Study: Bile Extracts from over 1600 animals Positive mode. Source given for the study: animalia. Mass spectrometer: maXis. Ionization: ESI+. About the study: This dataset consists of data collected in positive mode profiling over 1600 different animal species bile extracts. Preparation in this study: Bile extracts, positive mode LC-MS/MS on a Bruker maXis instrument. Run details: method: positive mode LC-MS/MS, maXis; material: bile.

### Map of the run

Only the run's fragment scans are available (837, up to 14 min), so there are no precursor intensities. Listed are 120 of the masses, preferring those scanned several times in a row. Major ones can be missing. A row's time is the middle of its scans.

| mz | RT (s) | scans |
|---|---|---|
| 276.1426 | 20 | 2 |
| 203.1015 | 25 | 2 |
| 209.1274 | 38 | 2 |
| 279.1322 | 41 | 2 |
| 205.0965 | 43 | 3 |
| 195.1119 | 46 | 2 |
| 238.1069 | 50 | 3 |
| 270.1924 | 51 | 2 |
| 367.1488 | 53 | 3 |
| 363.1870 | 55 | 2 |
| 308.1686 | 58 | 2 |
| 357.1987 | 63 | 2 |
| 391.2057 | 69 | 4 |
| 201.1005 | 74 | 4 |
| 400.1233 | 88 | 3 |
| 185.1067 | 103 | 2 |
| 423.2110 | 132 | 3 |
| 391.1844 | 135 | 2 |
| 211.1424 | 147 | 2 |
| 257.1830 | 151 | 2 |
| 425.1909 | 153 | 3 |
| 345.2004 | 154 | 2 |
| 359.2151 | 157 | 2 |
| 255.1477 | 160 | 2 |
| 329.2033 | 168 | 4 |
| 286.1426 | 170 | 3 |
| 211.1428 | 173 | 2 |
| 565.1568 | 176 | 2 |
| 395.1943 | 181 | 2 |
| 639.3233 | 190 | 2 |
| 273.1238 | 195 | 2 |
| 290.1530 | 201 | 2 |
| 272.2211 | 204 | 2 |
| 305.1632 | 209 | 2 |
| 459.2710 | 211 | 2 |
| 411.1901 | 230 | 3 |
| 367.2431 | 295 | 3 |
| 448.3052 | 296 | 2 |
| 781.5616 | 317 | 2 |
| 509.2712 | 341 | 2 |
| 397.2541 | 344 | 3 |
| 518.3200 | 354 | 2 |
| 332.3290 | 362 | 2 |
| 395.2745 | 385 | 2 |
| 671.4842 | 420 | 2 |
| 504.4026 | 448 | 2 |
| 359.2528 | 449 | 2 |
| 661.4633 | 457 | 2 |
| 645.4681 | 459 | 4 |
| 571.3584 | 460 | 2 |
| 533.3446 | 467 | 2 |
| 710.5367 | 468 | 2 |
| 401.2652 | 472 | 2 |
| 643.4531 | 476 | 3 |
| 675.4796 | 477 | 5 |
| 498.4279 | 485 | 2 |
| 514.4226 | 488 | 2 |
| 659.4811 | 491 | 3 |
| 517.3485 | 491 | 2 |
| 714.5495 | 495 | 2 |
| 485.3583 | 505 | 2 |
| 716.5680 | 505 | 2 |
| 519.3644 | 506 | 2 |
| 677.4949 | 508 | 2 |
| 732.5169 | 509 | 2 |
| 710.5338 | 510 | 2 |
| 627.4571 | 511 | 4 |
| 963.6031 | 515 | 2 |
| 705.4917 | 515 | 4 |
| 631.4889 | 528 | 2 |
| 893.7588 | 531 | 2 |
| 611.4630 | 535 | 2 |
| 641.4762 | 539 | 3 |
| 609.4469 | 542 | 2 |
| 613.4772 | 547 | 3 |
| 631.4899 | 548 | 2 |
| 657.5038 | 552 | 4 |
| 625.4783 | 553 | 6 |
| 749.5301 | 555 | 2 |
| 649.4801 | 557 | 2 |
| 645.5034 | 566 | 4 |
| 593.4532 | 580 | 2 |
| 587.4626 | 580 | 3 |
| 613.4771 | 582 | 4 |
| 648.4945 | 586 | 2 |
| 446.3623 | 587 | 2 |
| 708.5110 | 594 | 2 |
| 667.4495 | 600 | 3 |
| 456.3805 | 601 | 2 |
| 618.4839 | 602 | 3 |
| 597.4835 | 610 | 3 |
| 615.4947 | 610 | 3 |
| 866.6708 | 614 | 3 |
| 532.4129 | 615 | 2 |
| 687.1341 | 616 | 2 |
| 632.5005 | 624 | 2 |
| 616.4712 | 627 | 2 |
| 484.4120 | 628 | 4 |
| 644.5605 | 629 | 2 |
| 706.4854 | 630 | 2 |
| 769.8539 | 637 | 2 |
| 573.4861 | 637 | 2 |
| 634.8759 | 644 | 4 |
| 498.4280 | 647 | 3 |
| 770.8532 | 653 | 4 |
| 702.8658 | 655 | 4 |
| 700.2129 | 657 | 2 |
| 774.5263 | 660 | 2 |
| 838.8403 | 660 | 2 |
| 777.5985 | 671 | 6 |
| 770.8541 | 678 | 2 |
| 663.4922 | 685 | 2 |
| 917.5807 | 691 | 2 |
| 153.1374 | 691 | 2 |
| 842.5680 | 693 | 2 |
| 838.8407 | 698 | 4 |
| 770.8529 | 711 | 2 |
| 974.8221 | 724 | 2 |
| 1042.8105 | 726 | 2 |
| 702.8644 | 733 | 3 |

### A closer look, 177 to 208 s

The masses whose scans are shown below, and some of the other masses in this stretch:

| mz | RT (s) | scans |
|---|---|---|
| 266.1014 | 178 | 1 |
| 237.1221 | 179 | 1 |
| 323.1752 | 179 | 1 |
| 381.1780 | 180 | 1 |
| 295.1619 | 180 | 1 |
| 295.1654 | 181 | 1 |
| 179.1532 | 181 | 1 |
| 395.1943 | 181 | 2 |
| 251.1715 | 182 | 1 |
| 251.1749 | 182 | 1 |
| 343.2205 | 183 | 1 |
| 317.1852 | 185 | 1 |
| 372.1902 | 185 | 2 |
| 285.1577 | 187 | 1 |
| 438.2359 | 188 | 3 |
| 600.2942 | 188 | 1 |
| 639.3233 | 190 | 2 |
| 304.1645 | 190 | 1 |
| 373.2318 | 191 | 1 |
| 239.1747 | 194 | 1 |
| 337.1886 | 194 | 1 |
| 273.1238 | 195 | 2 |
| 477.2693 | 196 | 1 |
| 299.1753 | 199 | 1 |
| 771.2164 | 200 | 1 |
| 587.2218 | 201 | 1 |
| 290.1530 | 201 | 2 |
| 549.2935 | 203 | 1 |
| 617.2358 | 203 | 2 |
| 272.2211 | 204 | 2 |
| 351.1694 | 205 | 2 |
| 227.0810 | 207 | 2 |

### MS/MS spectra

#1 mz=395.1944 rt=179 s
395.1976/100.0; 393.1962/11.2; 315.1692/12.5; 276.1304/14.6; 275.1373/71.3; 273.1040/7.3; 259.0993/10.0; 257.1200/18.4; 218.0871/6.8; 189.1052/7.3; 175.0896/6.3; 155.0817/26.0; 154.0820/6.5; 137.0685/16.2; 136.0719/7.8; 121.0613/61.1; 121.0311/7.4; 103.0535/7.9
Ion formula probably C23H27N2O4+.
Ranked candidates for C23H26N2O4 [M+H]+:
  CCCCCn1c(=O)c(C(=O)NC(C)c2ccccc2O)c(O)c2ccccc21 (in silico), p=0.11
  something else, p=0.89
Fragment ions:
  m/z 395.1976 C23H27N2O4+ precursor
  m/z 275.1373 C15H19N2O3+ (loss of C8H8O)
  m/z 155.0817 C7H11N2O2+
  m/z 137.0685 C7H9N2O+
  m/z 121.0613 C3H9N2O3+
  m/z 103.0535 C8H7+

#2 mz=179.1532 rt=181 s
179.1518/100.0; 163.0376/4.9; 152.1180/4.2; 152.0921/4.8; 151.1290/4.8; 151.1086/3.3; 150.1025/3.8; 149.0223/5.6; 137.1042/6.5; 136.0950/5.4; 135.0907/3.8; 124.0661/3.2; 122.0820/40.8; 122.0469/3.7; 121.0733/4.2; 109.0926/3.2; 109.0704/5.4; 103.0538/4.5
Ion C11H19N2+, likely [M+H]+ of C11H18N2; structure open.

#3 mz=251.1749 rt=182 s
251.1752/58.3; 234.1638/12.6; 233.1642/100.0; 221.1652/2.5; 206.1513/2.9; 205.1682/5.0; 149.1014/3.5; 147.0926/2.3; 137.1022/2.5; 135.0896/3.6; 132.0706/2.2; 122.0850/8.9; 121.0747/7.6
Mass differences fit H2O to 233.1642. Candidate ion formulas, none certain: C14H23N2O2+, score 0.83; C12H28O3P+, score 0.14. Top candidate: [M+H]+ of C14H22N2O2. Under C14H23N2O2+: peaks explained: 233.1642 C14H21N2O+, 205.1682 C13H21N2+, 121.0747 C7H9N2+. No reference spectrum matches.

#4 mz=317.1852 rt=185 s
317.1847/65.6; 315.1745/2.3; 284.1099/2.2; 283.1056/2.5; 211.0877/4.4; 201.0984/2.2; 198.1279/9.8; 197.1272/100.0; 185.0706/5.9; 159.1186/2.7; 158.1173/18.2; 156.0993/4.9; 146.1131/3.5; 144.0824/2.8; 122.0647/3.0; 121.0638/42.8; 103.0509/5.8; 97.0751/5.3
Candidate ion formulas, none certain: C18H25N2O3+, score 0.64. Top candidate: [M+H]+ of C18H24N2O3. Under C18H25N2O3+: assigned product ions: 197.1272 C10H17N2O2+, 185.0706 C11H9N2O+, 158.1173 C8H16NO2+, 156.0993 C8H14NO2+, 121.0638 C8H9O+, 103.0509 C3H7N2O2+, 97.0751 C5H9N2+. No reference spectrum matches.

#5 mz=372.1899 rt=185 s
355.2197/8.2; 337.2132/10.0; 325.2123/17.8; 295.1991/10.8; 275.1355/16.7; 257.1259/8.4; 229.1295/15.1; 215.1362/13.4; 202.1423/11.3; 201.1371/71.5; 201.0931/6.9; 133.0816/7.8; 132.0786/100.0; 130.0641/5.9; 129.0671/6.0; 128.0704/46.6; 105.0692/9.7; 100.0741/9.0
Ion formula probably C20H26N3O4+.
Fragment ions:
  m/z 275.1355 C15H19N2O3+ (loss of C5H7NO)
  m/z 257.1259 C15H17N2O2+ (loss of C5H9NO2)
  m/z 215.1362 C10H19N2O3+ (loss of C10H7NO)
  m/z 201.1371 C13H17N2+ (loss of C7H9NO4)
  m/z 132.0786 C9H10N+
  m/z 130.0641 C9H8N+
  m/z 128.0704 C6H10NO2+
  m/z 105.0692 C8H9+
  m/z 100.0741 C5H10NO+

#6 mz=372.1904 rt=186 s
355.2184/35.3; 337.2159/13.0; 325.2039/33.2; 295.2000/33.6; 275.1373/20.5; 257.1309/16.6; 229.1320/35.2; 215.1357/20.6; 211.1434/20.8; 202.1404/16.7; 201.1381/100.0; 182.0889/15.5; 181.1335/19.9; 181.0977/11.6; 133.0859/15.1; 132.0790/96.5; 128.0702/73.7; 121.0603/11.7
Ion formula probably C20H26N3O4+.
Fragment ions:
  m/z 275.1373 C15H19N2O3+ (loss of C5H7NO)
  m/z 229.1320 C14H17N2O+ (loss of C6H9NO3)
  m/z 215.1357 C10H19N2O3+ (loss of C10H7NO)
  m/z 211.1434 C11H19N2O2+ (loss of C9H7NO2)
  m/z 201.1381 C13H17N2+ (loss of C7H9NO4)
  m/z 181.1335 C10H17N2O+ (loss of C10H9NO3)
  m/z 181.0977 C9H13N2O2+ (loss of C11H13NO2)
  m/z 132.0790 C9H10N+
  m/z 128.0702 C6H10NO2+
  m/z 121.0603 C3H9N2O3+

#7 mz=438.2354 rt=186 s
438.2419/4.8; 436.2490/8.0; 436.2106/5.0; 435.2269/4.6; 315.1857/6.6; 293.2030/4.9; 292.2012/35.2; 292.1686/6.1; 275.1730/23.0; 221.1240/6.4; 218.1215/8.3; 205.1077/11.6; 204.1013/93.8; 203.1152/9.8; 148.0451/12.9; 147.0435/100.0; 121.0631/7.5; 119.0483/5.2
Level 3: C25H31N3O4 | [M+H]+ | Dicoumaroyl Spermidine or isomer | O=C(C=Cc1ccc(O)cc1)NCCCCNCCCNC(=O)C=Cc1ccc(O)cc1. (Benzenoids > Benzene and substituted derivatives).
Fragment ions:
  m/z 275.1730 C16H23N2O2+ (loss of C9H9NO2)
  m/z 204.1013 C12H14NO2+
  m/z 203.1152 C12H15N2O+
  m/z 147.0435 C9H7O2+
  m/z 119.0483 C8H7O+

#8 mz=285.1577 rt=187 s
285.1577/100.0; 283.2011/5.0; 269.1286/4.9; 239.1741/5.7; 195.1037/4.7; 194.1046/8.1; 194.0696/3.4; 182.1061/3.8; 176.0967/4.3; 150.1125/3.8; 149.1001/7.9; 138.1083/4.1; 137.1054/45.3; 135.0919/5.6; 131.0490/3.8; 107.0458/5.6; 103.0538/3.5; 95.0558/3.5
Ion formula probably C17H21N2O2+.
Ranked candidates for C17H20N2O2 [M+H]+:
  tropicamide, CCN(Cc1ccncc1)C(=O)C(CO)c1ccccc1, p=0.26
  something else, p=0.74
Fragment ions:
  m/z 285.1577 C17H21N2O2+ precursor
  m/z 269.1286 C16H17N2O2+ (loss of CH4)
  m/z 137.1054 C8H13N2+ (loss of C9H8O2)
  m/z 135.0919 C8H11N2+ (loss of C9H10O2)
  m/z 131.0490 C9H7O+ (loss of C8H14N2O)
  m/z 103.0538 C8H7+ (loss of C9H14N2O2)

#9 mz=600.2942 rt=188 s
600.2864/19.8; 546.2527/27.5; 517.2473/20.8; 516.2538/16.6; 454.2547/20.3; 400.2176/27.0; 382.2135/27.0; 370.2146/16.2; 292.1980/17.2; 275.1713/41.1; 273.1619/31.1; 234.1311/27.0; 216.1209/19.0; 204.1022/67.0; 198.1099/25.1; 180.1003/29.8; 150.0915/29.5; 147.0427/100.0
Candidate ion formulas, none certain: C36H42NO7+, score 0.15. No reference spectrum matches.

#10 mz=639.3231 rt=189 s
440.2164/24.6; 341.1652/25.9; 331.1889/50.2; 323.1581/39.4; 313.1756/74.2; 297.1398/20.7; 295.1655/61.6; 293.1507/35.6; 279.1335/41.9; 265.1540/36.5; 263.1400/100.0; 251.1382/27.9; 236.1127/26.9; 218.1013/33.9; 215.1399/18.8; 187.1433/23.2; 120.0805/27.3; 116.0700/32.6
By mass alone: 120.0805 C8H10N+, 116.0700 C5H10NO2+. Formula: undetermined. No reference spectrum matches.

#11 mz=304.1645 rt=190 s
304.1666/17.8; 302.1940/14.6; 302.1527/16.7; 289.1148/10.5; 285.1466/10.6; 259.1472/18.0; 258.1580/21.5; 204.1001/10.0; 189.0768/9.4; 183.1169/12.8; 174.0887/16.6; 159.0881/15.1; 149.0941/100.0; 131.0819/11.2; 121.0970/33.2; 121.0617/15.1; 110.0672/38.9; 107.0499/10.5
Ion formula probably C16H22N3O3+.
Fragment ions:
  m/z 304.1666 C16H22N3O3+ precursor
  m/z 258.1580 C15H20N3O+ (loss of CH2O2)
  m/z 204.1001 C12H14NO2+ (loss of C4H8N2O)
  m/z 183.1169 C14H15+ (loss of C2H7N3O3)
  m/z 174.0887 C11H12NO+ (loss of C5H10N2O2)
  m/z 149.0941 C10H13O+ (loss of C6H9N3O2)
  m/z 131.0819 C5H11N2O2+ (loss of C11H11NO)
  m/z 121.0970 C4H13N2O2+ (loss of C12H9NO)
  m/z 107.0499 C7H7O+ (loss of C9H15N3O2)

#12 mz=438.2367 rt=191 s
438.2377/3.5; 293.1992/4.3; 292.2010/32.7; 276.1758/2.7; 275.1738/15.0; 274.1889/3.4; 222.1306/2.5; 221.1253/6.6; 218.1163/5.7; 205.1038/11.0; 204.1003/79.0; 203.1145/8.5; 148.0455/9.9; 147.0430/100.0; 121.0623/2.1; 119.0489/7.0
C25H31N3O4, seen as [M+H]+. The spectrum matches Dicoumaroyl Spermidine, O=C(C=Cc1ccc(O)cc1)NCCCCNCCCNC(=O)C=Cc1ccc(O)cc1 (MSI level 2). Compound class: Benzenoids > Benzene and substituted derivatives.
Fragment ions:
  m/z 438.2377 C25H32N3O4+ precursor
  m/z 293.1992 C20H25N2+ (loss of C5H7NO4)
  m/z 292.2010 C16H26N3O2+ (loss of C9H6O2)
  m/z 275.1738 C16H23N2O2+ (loss of C9H9NO2)
  m/z 274.1889 C16H24N3O+ (loss of C9H8O3)
  m/z 221.1253 C12H17N2O2+
  m/z 204.1003 C12H14NO2+
  m/z 147.0430 C9H7O2+ coumaroyl acylium
  m/z 119.0489 C8H7O+

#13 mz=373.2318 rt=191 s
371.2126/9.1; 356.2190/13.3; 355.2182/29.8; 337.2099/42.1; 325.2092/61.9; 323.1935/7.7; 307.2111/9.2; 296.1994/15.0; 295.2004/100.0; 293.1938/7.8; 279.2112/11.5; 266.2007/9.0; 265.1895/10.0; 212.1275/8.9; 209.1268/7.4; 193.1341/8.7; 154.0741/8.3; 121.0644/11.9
Mass differences fit H2O to 355.2182, 2 H2O to 337.2099. Candidate ion formulas, none certain: C18H33N2O6+, score 0.76. Top candidate: [M+H]+ of C18H32N2O6. Under C18H33N2O6+: peaks explained: 355.2182 C18H31N2O5+, 337.2099 C18H29N2O4+, 325.2092 C17H29N2O4+, 323.1935 C17H27N2O4+, 307.2111 C15H31O6+, 295.2004 C16H27N2O3+, 293.1938 C14H29O6+, 265.1895 C15H25N2O2+, 212.1275 C11H18NO3+, 209.1268 C11H17N2O2+, 193.1341 C11H17N2O+, 121.0644 C8H9O+. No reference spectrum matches.

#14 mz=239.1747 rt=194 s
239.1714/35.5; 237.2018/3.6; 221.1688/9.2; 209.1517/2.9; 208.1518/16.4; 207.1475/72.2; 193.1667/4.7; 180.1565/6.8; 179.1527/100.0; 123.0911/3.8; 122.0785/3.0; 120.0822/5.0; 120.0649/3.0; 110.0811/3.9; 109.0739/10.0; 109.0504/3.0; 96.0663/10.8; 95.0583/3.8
Ion formula probably C13H23N2O2+.
Fragment ions:
  m/z 239.1714 C13H23N2O2+ precursor
  m/z 207.1475 C12H19N2O+ (loss of CH4O)
  m/z 193.1667 C12H21N2+ (loss of CH2O2)
  m/z 179.1527 C11H19N2+ (loss of C2H4O2)
  m/z 109.0739 C6H9N2+ (loss of C7H14O2)

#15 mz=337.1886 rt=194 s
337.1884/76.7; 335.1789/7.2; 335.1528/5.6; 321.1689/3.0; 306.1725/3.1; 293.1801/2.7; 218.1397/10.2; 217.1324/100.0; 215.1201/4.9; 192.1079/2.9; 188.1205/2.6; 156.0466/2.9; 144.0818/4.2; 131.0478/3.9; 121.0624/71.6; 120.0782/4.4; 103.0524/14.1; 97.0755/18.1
Ion formula C21H25N2O2+; adduct and structure open.
Fragment ions:
  m/z 337.1884 C21H25N2O2+ precursor
  m/z 217.1324 C13H17N2O+ (loss of C8H8O)
  m/z 121.0624 C8H9O+
  m/z 103.0524 C8H7+
  m/z 97.0755 C5H9N2+

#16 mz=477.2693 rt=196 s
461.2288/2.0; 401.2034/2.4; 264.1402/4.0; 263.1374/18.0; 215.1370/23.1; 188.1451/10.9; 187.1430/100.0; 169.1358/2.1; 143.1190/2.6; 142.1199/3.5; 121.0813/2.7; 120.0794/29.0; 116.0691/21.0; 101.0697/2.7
Ion C24H37N4O6+, likely [M+H]+ of C24H36N4O6; structure open. Class: Polypeptides.
Ranked candidates for C24H36N4O6 [M+H]+:
  CCC(C)C(NC(=O)C(N)C(C)O)C(=O)NC(Cc1ccccc1)C(=O)N1CCCC1C(=O)O (in silico), p=0.13
  CC(C)CC(NC(=O)C(N)C(C)O)C(=O)NC(Cc1ccccc1)C(=O)N1CCCC1C(=O)O (in silico), p=0.08
  something else, p=0.79
Fragment ions:
  m/z 263.1374 C14H19N2O3+
  m/z 215.1370 C10H19N2O3+
  m/z 187.1430 C9H19N2O2+
  m/z 120.0794 C8H10N+
  m/z 116.0691 C5H10NO2+

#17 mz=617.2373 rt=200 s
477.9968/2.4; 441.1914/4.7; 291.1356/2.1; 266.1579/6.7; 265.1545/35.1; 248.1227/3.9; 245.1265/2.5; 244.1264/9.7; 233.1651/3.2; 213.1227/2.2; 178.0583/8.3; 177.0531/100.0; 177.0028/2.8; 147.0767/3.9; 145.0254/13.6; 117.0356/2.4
Ion C30H37N2O12+, likely [M+H]+ of C30H36N2O12; structure open.
Ranked candidates for C30H36N2O12 [M+H]+:
  COc1cc(C=CC(=O)NCCCCNC(=O)C=Cc2ccc(OC3OC(C(=O)O)C(O)C(O)C3O)c(OC)c2)ccc1O (in silico), p=0.20
  something else, p=0.80
Fragment ions:
  m/z 177.0531 C10H9O3+

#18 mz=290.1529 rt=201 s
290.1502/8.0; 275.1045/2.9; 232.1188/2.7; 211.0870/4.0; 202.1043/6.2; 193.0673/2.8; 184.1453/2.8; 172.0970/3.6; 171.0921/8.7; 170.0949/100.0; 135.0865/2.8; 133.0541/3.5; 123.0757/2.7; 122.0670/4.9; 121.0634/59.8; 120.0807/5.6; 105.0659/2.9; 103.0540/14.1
By mass alone: 120.0807 C8H10N+, 103.0540 C8H7+. Formula: undetermined. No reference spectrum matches.

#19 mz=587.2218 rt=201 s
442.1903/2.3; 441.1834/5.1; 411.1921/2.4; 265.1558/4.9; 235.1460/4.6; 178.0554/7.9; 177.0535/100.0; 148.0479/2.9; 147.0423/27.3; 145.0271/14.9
Ion C29H35N2O11+, likely [M+H]+ of C29H34N2O11; structure open.
Fragment ions:
  m/z 265.1558 C19H21O+
  m/z 235.1460 C18H19+
  m/z 177.0535 C10H9O3+
  m/z 147.0423 C9H7O2+
  m/z 145.0271 C9H5O2+

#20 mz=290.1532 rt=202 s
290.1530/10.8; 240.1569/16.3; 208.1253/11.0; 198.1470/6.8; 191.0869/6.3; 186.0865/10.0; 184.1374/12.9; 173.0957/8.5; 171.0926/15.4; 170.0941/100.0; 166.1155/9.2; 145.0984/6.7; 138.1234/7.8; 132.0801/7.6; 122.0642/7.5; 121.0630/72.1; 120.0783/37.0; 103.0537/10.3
By mass alone: 132.0801 C9H10N+, 103.0537 C8H7+. Formula: undetermined. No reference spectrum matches.

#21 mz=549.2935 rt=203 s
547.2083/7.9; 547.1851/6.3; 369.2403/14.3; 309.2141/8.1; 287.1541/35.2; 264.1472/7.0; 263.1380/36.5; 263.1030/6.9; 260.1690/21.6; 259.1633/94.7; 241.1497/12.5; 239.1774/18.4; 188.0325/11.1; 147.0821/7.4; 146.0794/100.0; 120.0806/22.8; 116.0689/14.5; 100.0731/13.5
Ion formula probably C27H41N4O8+.
Fragment ions:
  m/z 369.2403 C24H33O3+ (loss of C3H8N4O5)
  m/z 264.1472 C17H18N3+
  m/z 263.1380 C14H19N2O3+
  m/z 259.1633 C12H23N2O4+
  m/z 241.1497 C7H21N4O5+
  m/z 239.1774 C18H23+
  m/z 188.0325 C10H6NO3+
  m/z 146.0794 C6H12NO3+
  m/z 120.0806 C8H10N+
  m/z 116.0689 C5H10NO2+

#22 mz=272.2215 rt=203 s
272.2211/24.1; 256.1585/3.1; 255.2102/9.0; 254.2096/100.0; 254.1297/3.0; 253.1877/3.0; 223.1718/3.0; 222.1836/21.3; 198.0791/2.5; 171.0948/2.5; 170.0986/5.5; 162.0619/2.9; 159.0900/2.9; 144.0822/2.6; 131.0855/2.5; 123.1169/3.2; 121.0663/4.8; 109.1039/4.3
Ion C15H30NO3+, likely [M+H]+ of C15H29NO3; structure open.
Fragment ions:
  m/z 272.2211 C15H30NO3+ precursor
  m/z 254.2096 C15H28NO2+ (loss of H2O)
  m/z 222.1836 C14H24NO+

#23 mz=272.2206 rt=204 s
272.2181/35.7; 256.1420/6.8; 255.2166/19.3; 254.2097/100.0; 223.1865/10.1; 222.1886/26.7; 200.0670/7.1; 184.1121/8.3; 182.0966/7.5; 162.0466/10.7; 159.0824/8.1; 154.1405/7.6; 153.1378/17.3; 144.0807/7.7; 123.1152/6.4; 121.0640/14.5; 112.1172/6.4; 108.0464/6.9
Ion formula C15H30NO3+; adduct and structure open.
Fragment ions:
  m/z 272.2181 C15H30NO3+ precursor
  m/z 254.2097 C15H28NO2+ (loss of H2O)
  m/z 123.1152 C9H15+ (loss of C6H15NO3)
  m/z 121.0640 C8H9O+

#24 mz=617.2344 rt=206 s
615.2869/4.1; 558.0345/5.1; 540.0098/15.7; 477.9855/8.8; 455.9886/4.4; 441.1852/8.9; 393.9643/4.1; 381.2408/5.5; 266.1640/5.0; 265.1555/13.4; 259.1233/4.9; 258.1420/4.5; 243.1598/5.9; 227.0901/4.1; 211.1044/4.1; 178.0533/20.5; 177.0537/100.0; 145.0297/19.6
Ion C30H37N2O12+, likely [M+H]+ of C30H36N2O12; structure open. A better scan would help confirm this.
Ranked candidates for C30H36N2O12 [M+H]+:
  COc1cc(C=CC(=O)NCCCCNC(=O)C=Cc2ccc(OC3OC(C(=O)O)C(O)C(O)C3O)c(OC)c2)ccc1O (in silico), p=0.16
  something else, p=0.84
Fragment ions:
  m/z 381.2408 C25H33O3+
  m/z 259.1233 C18H15N2+
  m/z 227.0901 C11H15O5+
  m/z 177.0537 C10H9O3+

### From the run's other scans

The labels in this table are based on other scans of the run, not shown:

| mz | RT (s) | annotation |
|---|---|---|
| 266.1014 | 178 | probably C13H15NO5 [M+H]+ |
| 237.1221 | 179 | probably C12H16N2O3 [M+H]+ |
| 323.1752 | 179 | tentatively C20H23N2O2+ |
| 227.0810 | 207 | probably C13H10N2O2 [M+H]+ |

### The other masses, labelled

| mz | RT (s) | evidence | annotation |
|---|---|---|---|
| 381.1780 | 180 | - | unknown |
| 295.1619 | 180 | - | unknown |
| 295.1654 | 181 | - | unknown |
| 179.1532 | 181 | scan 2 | probably C11H18N2 [M+H]+ |
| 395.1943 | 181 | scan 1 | tentatively C23H27N2O4+ |
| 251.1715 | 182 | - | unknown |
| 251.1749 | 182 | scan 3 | unknown |
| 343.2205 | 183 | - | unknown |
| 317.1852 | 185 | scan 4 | unknown |
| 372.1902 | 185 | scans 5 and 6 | tentatively C20H26N3O4+ |
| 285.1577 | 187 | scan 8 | tentatively C17H21N2O2+ |
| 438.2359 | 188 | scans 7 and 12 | putatively Dicoumaroyl Spermidine, C25H31N3O4 [M+H]+ |
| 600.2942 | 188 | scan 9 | unknown |
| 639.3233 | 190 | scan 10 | unknown |
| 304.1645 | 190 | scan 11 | tentatively C16H22N3O3+ |
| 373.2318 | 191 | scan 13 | unknown |
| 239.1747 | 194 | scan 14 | tentatively C13H23N2O2+ |
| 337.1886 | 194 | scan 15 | C21H25N2O2+ |
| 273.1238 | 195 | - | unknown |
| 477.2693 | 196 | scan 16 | probably C24H36N4O6 [M+H]+ |
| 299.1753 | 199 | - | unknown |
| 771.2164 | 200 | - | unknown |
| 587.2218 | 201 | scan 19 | probably C29H34N2O11 [M+H]+ |
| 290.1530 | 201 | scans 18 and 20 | unknown |
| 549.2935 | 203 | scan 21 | tentatively C27H41N4O8+ |
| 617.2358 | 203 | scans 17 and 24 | probably C30H36N2O12 [M+H]+ |
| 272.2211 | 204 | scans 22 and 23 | probably C15H29NO3 [M+H]+ |
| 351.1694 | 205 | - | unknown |